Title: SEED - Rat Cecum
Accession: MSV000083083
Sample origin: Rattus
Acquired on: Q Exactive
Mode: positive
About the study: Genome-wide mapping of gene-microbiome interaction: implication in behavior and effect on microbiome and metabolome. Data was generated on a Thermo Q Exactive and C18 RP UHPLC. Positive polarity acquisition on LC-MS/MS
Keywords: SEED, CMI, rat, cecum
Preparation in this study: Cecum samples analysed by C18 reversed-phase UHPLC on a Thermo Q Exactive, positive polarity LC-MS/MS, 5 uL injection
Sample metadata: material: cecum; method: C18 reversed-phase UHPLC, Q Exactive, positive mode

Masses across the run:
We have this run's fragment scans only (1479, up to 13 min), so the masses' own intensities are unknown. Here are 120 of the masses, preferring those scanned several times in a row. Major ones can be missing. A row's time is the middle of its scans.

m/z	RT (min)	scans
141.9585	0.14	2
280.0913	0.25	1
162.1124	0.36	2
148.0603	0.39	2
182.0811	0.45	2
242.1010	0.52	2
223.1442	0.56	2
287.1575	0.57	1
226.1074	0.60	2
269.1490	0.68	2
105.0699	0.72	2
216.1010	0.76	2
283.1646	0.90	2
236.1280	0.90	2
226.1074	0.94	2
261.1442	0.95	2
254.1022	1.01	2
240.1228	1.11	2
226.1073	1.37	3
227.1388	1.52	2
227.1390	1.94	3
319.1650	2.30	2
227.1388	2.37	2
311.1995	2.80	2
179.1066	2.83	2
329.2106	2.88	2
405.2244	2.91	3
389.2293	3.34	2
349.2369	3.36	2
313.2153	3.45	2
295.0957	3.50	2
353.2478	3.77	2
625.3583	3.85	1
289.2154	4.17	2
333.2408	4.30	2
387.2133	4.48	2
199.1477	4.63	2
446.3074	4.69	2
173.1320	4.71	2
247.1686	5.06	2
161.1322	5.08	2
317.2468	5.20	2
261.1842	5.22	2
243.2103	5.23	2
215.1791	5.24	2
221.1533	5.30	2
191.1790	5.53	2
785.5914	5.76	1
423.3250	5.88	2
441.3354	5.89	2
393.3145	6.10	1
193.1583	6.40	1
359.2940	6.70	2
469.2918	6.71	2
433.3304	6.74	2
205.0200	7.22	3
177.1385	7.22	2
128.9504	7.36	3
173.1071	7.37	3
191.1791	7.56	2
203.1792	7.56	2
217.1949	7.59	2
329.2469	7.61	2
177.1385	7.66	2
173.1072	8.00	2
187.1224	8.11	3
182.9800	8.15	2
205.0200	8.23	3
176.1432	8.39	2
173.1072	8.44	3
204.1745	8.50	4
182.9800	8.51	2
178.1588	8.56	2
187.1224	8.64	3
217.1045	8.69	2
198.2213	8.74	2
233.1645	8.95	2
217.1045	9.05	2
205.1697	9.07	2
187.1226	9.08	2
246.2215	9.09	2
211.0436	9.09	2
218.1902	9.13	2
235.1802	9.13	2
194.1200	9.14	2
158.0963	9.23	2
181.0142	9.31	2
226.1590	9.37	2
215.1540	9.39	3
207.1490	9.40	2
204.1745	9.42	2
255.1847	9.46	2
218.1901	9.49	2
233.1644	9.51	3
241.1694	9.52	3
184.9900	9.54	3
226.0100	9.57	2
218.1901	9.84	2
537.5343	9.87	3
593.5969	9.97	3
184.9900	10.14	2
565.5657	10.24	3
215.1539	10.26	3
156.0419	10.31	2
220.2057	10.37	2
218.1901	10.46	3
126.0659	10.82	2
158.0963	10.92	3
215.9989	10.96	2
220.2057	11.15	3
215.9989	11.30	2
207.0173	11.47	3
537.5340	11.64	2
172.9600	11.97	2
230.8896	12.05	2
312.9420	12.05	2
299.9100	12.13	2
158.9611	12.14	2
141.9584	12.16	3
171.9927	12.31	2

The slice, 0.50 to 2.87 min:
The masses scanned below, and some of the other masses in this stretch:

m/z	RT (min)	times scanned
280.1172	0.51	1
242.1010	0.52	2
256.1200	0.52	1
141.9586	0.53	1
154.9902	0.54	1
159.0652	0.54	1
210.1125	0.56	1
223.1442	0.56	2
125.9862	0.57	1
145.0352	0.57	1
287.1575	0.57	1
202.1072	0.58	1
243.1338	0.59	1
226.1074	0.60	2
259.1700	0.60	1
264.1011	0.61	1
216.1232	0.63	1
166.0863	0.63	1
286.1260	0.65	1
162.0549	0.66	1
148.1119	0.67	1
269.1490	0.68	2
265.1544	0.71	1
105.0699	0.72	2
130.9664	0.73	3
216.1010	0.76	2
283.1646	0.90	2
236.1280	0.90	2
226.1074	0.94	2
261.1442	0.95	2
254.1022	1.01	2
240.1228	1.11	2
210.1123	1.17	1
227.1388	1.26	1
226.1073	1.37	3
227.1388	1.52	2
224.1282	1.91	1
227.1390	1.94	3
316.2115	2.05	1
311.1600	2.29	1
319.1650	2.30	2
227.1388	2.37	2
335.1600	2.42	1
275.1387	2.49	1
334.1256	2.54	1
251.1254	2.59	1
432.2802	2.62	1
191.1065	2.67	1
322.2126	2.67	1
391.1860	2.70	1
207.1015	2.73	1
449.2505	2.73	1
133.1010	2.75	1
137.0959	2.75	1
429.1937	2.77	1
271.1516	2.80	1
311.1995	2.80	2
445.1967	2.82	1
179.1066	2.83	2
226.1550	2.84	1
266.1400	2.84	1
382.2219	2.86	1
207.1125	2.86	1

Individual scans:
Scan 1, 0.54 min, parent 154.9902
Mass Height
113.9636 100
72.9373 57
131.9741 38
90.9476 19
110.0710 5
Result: Reads as inorganic or metal-containing ion.

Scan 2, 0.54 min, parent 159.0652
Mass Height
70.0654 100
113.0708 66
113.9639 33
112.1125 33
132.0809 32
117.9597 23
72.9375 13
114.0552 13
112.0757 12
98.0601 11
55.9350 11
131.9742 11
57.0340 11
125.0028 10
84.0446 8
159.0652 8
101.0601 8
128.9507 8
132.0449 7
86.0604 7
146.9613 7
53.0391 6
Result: Low-mass fragments fit 114.0552 C5H8NO2+, 113.0708 C5H9N2O+, 101.0601 C5H9O2+, 98.0601 C5H8NO+, 86.0604 C4H8NO+, 84.0446 C4H6NO+, 57.0340 C3H5O+, 53.0391 C4H5+.

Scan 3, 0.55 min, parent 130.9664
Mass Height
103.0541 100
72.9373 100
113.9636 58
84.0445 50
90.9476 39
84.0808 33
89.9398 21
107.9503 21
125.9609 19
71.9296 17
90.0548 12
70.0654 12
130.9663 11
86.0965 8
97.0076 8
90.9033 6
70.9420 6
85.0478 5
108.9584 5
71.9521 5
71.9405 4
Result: Reads as iron adduct ion (FeC2H5NO2+).

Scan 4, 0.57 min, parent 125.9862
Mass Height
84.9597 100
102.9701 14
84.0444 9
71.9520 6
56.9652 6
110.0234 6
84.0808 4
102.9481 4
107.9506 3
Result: Reads as calcium adduct ion (CaC3H4NO2+).

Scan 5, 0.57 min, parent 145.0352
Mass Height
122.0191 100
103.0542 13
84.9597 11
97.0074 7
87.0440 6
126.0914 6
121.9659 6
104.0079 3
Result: Low-mass fragments fit 87.0440 C4H7O2+.

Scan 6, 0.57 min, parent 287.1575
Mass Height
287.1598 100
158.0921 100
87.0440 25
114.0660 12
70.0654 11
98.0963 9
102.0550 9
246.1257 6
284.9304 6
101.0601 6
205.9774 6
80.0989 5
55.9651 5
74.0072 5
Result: Low-mass fragments fit 114.0660 C4H8N3O+, 102.0550 C4H8NO2+, 101.0601 C5H9O2+, 98.0963 C6H12N+, 87.0440 C4H7O2+, 70.0654 C4H8N+.

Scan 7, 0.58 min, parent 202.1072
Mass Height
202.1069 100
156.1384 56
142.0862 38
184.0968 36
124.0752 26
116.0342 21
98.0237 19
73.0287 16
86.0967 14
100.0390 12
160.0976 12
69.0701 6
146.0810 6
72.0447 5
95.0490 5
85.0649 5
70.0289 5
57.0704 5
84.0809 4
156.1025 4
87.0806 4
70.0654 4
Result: [M+H-H2O]+ of C9H17NO5, probably pantothenic acid, CC(C)(CO)C(O)C(=O)NCCC(=O)O. Likely class: Organooxygen compounds.
Candidates for C9H17NO5 [M+H-H2O]+, with the chance of each: pantothenic acid, CC(C)(CO)C(O)C(=O)NCCC(=O)O 0.88; none of these 0.12
Annotated peaks: 57.0704 = C4H9+; 69.0701 = C5H9+; 70.0289 = C3H4NO+; 70.0654 = C4H8N+; 72.0447 = C3H6NO+; 73.0287 = C3H5O2+; 84.0809 = C5H10N+; 85.0649 = C5H9O+; 86.0967 = C5H12N+; 87.0806 = C5H11O+; 95.0490 = C6H7O+; 98.0237 = C4H4NO2+; 100.0390 = C4H6NO2+; 116.0342 = C4H6NO3+ from *C(=O)NCCC(=O)O; 124.0752 = C7H10NO+; 142.0862 = C7H12NO2+; 146.0810 = C6H12NO3+ from *NC(=O)C(O)C(C)(C)CO; 156.1025 = C8H14NO2+; 160.0976 = C7H14NO3+; 184.0968 = C9H14NO3+; 202.1069 = C9H16NO4+ (precursor)

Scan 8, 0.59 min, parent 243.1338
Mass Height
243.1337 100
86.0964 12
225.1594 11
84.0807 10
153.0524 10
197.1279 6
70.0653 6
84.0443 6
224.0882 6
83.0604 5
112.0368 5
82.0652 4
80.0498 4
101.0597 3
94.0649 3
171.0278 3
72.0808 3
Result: Tentative composition C11H19N2O4+.
Candidates for C11H18N2O4 [M+H]+, with the chance of each: Pyroglutamylleucine, CC(C)CC(NC(=O)C1CCC(=O)N1)C(=O)O 0.08; 2-[(5-oxopyrrolidine-2-carbonyl)amino]hexanoic acid, CCCCC(NC(=O)C1CCC(=O)N1)C(=O)O 0.04; none of these 0.88
Annotated peaks: 70.0653 = C4H8N+; 72.0808 = C4H10N+; 80.0498 = C5H6N+; 82.0652 = C5H8N+; 83.0604 = C4H7N2+; 84.0443 = C4H6NO+; 84.0807 = C5H10N+; 86.0964 = C5H12N+; 94.0649 = C6H8N+; 101.0597 = C5H9O2+; 197.1279 = C10H17N2O2+; 243.1337 = C11H19N2O4+ (precursor)

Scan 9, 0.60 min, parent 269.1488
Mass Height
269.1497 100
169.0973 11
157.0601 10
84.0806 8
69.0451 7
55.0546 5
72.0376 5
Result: Tentative composition C13H21N2O4+. This ion alone may not settle the call.
Annotated peaks: 55.0546 = C4H7+; 69.0451 = C3H5N2+; 84.0806 = C5H10N+; 157.0601 = C6H9N2O3+; 169.0973 = C8H13N2O2+; 269.1497 = C13H21N2O4+ (precursor)

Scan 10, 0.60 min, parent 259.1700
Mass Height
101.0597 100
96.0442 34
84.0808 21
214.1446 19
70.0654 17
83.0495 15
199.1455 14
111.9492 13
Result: Low-mass fragments fit 101.0597 C5H9O2+, 84.0808 C5H10N+, 83.0495 C5H7O+, 70.0654 C4H8N+.

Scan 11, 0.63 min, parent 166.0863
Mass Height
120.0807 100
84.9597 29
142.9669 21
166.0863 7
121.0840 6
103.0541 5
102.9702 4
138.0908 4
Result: Composition C9H12NO2+; not identified further. This scan alone may not settle the call.
Candidates for C9H11NO2 [M+H]+, with the chance of each: Phenylalanine, NC(Cc1ccccc1)C(=O)O 0.26; none of these 0.74
Annotated peaks: 103.0541 = C8H7+; 120.0807 = C8H10N+; 166.0863 = C9H12NO2+ (precursor)

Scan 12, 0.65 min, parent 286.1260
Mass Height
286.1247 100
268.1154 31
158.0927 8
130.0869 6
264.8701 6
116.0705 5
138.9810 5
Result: Likely formula C11H21NO6 ([M+Na]+, ion C11H21NNaO6+). This scan alone may not settle the call.
Annotated peaks: 116.0705 = C5H10NO2+; 130.0869 = C6H12NO2+; 268.1154 = C11H19NNaO5+; 286.1247 = C11H21NNaO6+ (precursor)

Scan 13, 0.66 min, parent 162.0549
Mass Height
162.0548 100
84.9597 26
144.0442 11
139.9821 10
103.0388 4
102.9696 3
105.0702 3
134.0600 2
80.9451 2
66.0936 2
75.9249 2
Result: Composition C9H8NO2+; not identified further.

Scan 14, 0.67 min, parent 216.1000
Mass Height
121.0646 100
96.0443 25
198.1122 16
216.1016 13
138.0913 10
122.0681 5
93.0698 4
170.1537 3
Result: Likely formula C13H13NO2 ([M+H]+, ion C13H14NO2+).
Annotated peaks: 96.0443 = C5H6NO+; 121.0646 = C8H9O+; 216.1016 = C13H14NO2+ (precursor)

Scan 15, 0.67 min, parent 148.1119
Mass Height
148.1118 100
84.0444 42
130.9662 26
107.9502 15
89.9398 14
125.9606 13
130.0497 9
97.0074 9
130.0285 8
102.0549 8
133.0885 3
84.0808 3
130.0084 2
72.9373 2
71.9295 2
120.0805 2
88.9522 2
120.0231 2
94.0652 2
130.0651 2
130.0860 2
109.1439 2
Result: Tentative composition C10H14N+. This ion alone may not settle the call. Much of the strong signal is not assigned to this ion.

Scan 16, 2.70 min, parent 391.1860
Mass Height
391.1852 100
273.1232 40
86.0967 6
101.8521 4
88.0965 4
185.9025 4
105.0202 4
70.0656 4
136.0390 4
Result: Ranked ion formulas (unconfirmed): C20H27N2O6+, score 0.55. Top candidate: [M+H]+ of C20H26N2O6. Assuming C20H27N2O6+: fragment formulas: 273.1232 C15H17N2O3+, 136.0390 C7H6NO2+, 86.0967 C5H12N+, 70.0656 C4H8N+.

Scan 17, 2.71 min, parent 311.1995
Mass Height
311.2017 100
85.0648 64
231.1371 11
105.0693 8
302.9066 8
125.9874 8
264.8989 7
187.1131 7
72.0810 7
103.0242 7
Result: Tentative composition C21H27O2+.
Annotated peaks: 85.0648 = C5H9O+; 105.0693 = C8H9+; 231.1371 = C15H19O2+; 311.2017 = C21H27O2+ (precursor)

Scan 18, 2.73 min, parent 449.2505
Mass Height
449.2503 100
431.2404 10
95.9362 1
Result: Composition C23H38NaO7+; not identified further. This scan alone may not settle the call.
Annotated peaks: 431.2404 = C23H36NaO6+; 449.2503 = C23H38NaO7+ (precursor)

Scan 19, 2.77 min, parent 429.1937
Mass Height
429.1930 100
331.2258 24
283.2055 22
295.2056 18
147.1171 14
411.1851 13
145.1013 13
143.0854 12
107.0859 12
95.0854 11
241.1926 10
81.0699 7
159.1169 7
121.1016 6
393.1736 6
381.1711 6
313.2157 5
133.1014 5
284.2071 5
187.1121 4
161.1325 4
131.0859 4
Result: Tentative composition C21H33O7S+. This scan alone may not settle the call.
Annotated peaks: 81.0699 = C6H9+; 95.0854 = C7H11+; 107.0859 = C8H11+; 121.1016 = C9H13+; 131.0859 = C10H11+; 133.1014 = C10H13+; 143.0854 = C11H11+; 145.1013 = C11H13+; 147.1171 = C11H15+; 159.1169 = C12H15+; 161.1325 = C12H17+; 187.1121 = C13H15O+; 283.2055 = C20H27O+; 331.2258 = C21H31O3+; 381.1711 = C20H29O5S+; 393.1736 = C21H29O5S+; 429.1930 = C21H33O7S+ (precursor)

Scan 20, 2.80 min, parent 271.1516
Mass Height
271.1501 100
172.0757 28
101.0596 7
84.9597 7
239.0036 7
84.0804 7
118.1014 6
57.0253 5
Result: Tentative composition C17H20NO2+. The selected precursor is its M+1 isotope peak.

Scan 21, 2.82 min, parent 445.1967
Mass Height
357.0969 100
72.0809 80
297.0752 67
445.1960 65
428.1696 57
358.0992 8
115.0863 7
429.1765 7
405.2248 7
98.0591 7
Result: Neutral losses: NH3 to 428.1696. Ranked ion formulas (unconfirmed): C23H29N2O7+, score 0.79; C19H30KN6O4+, score 0.21. Assuming C23H29N2O7+: fragments: 428.1696 C23H26NO7+, 357.0969 C19H17O7+, 297.0752 C17H13O5+, 115.0863 C5H11N2O+, 98.0591 C5H8NO+, 72.0809 C4H10N+.

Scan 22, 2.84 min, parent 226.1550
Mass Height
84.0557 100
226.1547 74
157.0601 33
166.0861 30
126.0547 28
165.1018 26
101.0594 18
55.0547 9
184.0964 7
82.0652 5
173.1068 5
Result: Likely formula C11H19N3O2 ([M+H]+, ion C11H20N3O2+). This scan alone may not settle the call.
Annotated peaks: 55.0547 = C4H7+; 82.0652 = C5H8N+; 84.0557 = C3H6N3+; 101.0594 = C5H9O2+; 126.0547 = C6H8NO2+; 165.1018 = C9H13N2O+; 166.0861 = C9H12NO2+; 173.1068 = C11H13N2+; 226.1547 = C11H20N3O2+ (precursor)

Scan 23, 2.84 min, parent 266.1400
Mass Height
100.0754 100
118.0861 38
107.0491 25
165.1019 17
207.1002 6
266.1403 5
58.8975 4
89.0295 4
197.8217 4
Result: Low-mass fragments fit 118.0861 C5H12NO2+, 107.0491 C7H7O+, 100.0754 C5H10NO+.

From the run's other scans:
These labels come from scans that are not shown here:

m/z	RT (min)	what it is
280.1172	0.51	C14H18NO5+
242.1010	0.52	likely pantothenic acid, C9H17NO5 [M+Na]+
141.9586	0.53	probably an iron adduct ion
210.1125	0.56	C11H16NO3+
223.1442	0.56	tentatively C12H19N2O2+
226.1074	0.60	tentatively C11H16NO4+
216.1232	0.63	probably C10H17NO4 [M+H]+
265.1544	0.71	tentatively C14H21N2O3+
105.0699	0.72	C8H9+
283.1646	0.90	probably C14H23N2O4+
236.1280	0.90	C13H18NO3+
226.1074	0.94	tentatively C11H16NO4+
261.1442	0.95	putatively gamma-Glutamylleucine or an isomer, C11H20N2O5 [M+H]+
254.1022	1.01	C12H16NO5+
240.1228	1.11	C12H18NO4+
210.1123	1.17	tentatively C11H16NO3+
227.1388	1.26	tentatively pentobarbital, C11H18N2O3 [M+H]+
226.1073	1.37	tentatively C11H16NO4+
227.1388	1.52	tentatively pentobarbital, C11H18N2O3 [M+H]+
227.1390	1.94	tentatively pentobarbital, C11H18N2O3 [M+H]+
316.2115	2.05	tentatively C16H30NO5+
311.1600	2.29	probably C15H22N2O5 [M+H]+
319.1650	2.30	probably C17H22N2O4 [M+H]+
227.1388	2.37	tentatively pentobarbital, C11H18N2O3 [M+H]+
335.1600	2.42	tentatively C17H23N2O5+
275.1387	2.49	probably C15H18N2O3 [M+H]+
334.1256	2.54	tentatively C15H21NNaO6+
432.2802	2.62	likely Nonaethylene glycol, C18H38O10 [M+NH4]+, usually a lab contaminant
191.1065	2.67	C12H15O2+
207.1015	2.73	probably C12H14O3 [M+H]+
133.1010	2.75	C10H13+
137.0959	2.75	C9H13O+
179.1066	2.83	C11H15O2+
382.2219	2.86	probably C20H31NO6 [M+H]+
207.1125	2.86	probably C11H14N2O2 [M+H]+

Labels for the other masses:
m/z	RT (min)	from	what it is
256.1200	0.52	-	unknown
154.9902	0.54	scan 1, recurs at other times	probably an inorganic or metal-containing ion (perhaps background, or a peak's tail)
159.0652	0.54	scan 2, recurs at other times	unknown (perhaps background, or a peak's tail)
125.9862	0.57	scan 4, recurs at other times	probably a calcium adduct ion (perhaps background, or a peak's tail)
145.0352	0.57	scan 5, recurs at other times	unknown (perhaps background, or a peak's tail)
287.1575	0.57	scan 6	unknown
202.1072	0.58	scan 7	likely pantothenic acid, C9H17NO5 [M+H-H2O]+
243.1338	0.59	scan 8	tentatively C11H19N2O4+
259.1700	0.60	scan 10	unknown
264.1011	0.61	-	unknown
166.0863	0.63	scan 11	probably C9H12NO2+
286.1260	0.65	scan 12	probably C11H21NO6 [M+Na]+
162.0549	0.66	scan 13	probably C9H8NO2+
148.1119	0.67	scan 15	tentatively C10H14N+ (the spectrum may be mixed)
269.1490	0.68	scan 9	tentatively C13H21N2O4+
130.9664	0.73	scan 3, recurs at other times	probably an iron adduct ion (perhaps background, or a peak's tail)
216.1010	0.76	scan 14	probably C13H13NO2 [M+H]+
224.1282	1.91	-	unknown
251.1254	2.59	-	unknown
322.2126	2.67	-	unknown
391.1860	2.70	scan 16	unknown
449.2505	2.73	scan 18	probably C23H38NaO7+
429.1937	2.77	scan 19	tentatively C21H33O7S+
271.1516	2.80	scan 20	perhaps an isotope peak of C17H20NO2+
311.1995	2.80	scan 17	tentatively C21H27O2+
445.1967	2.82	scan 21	unknown
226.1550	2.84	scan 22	probably C11H19N3O2 [M+H]+
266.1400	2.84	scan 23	unknown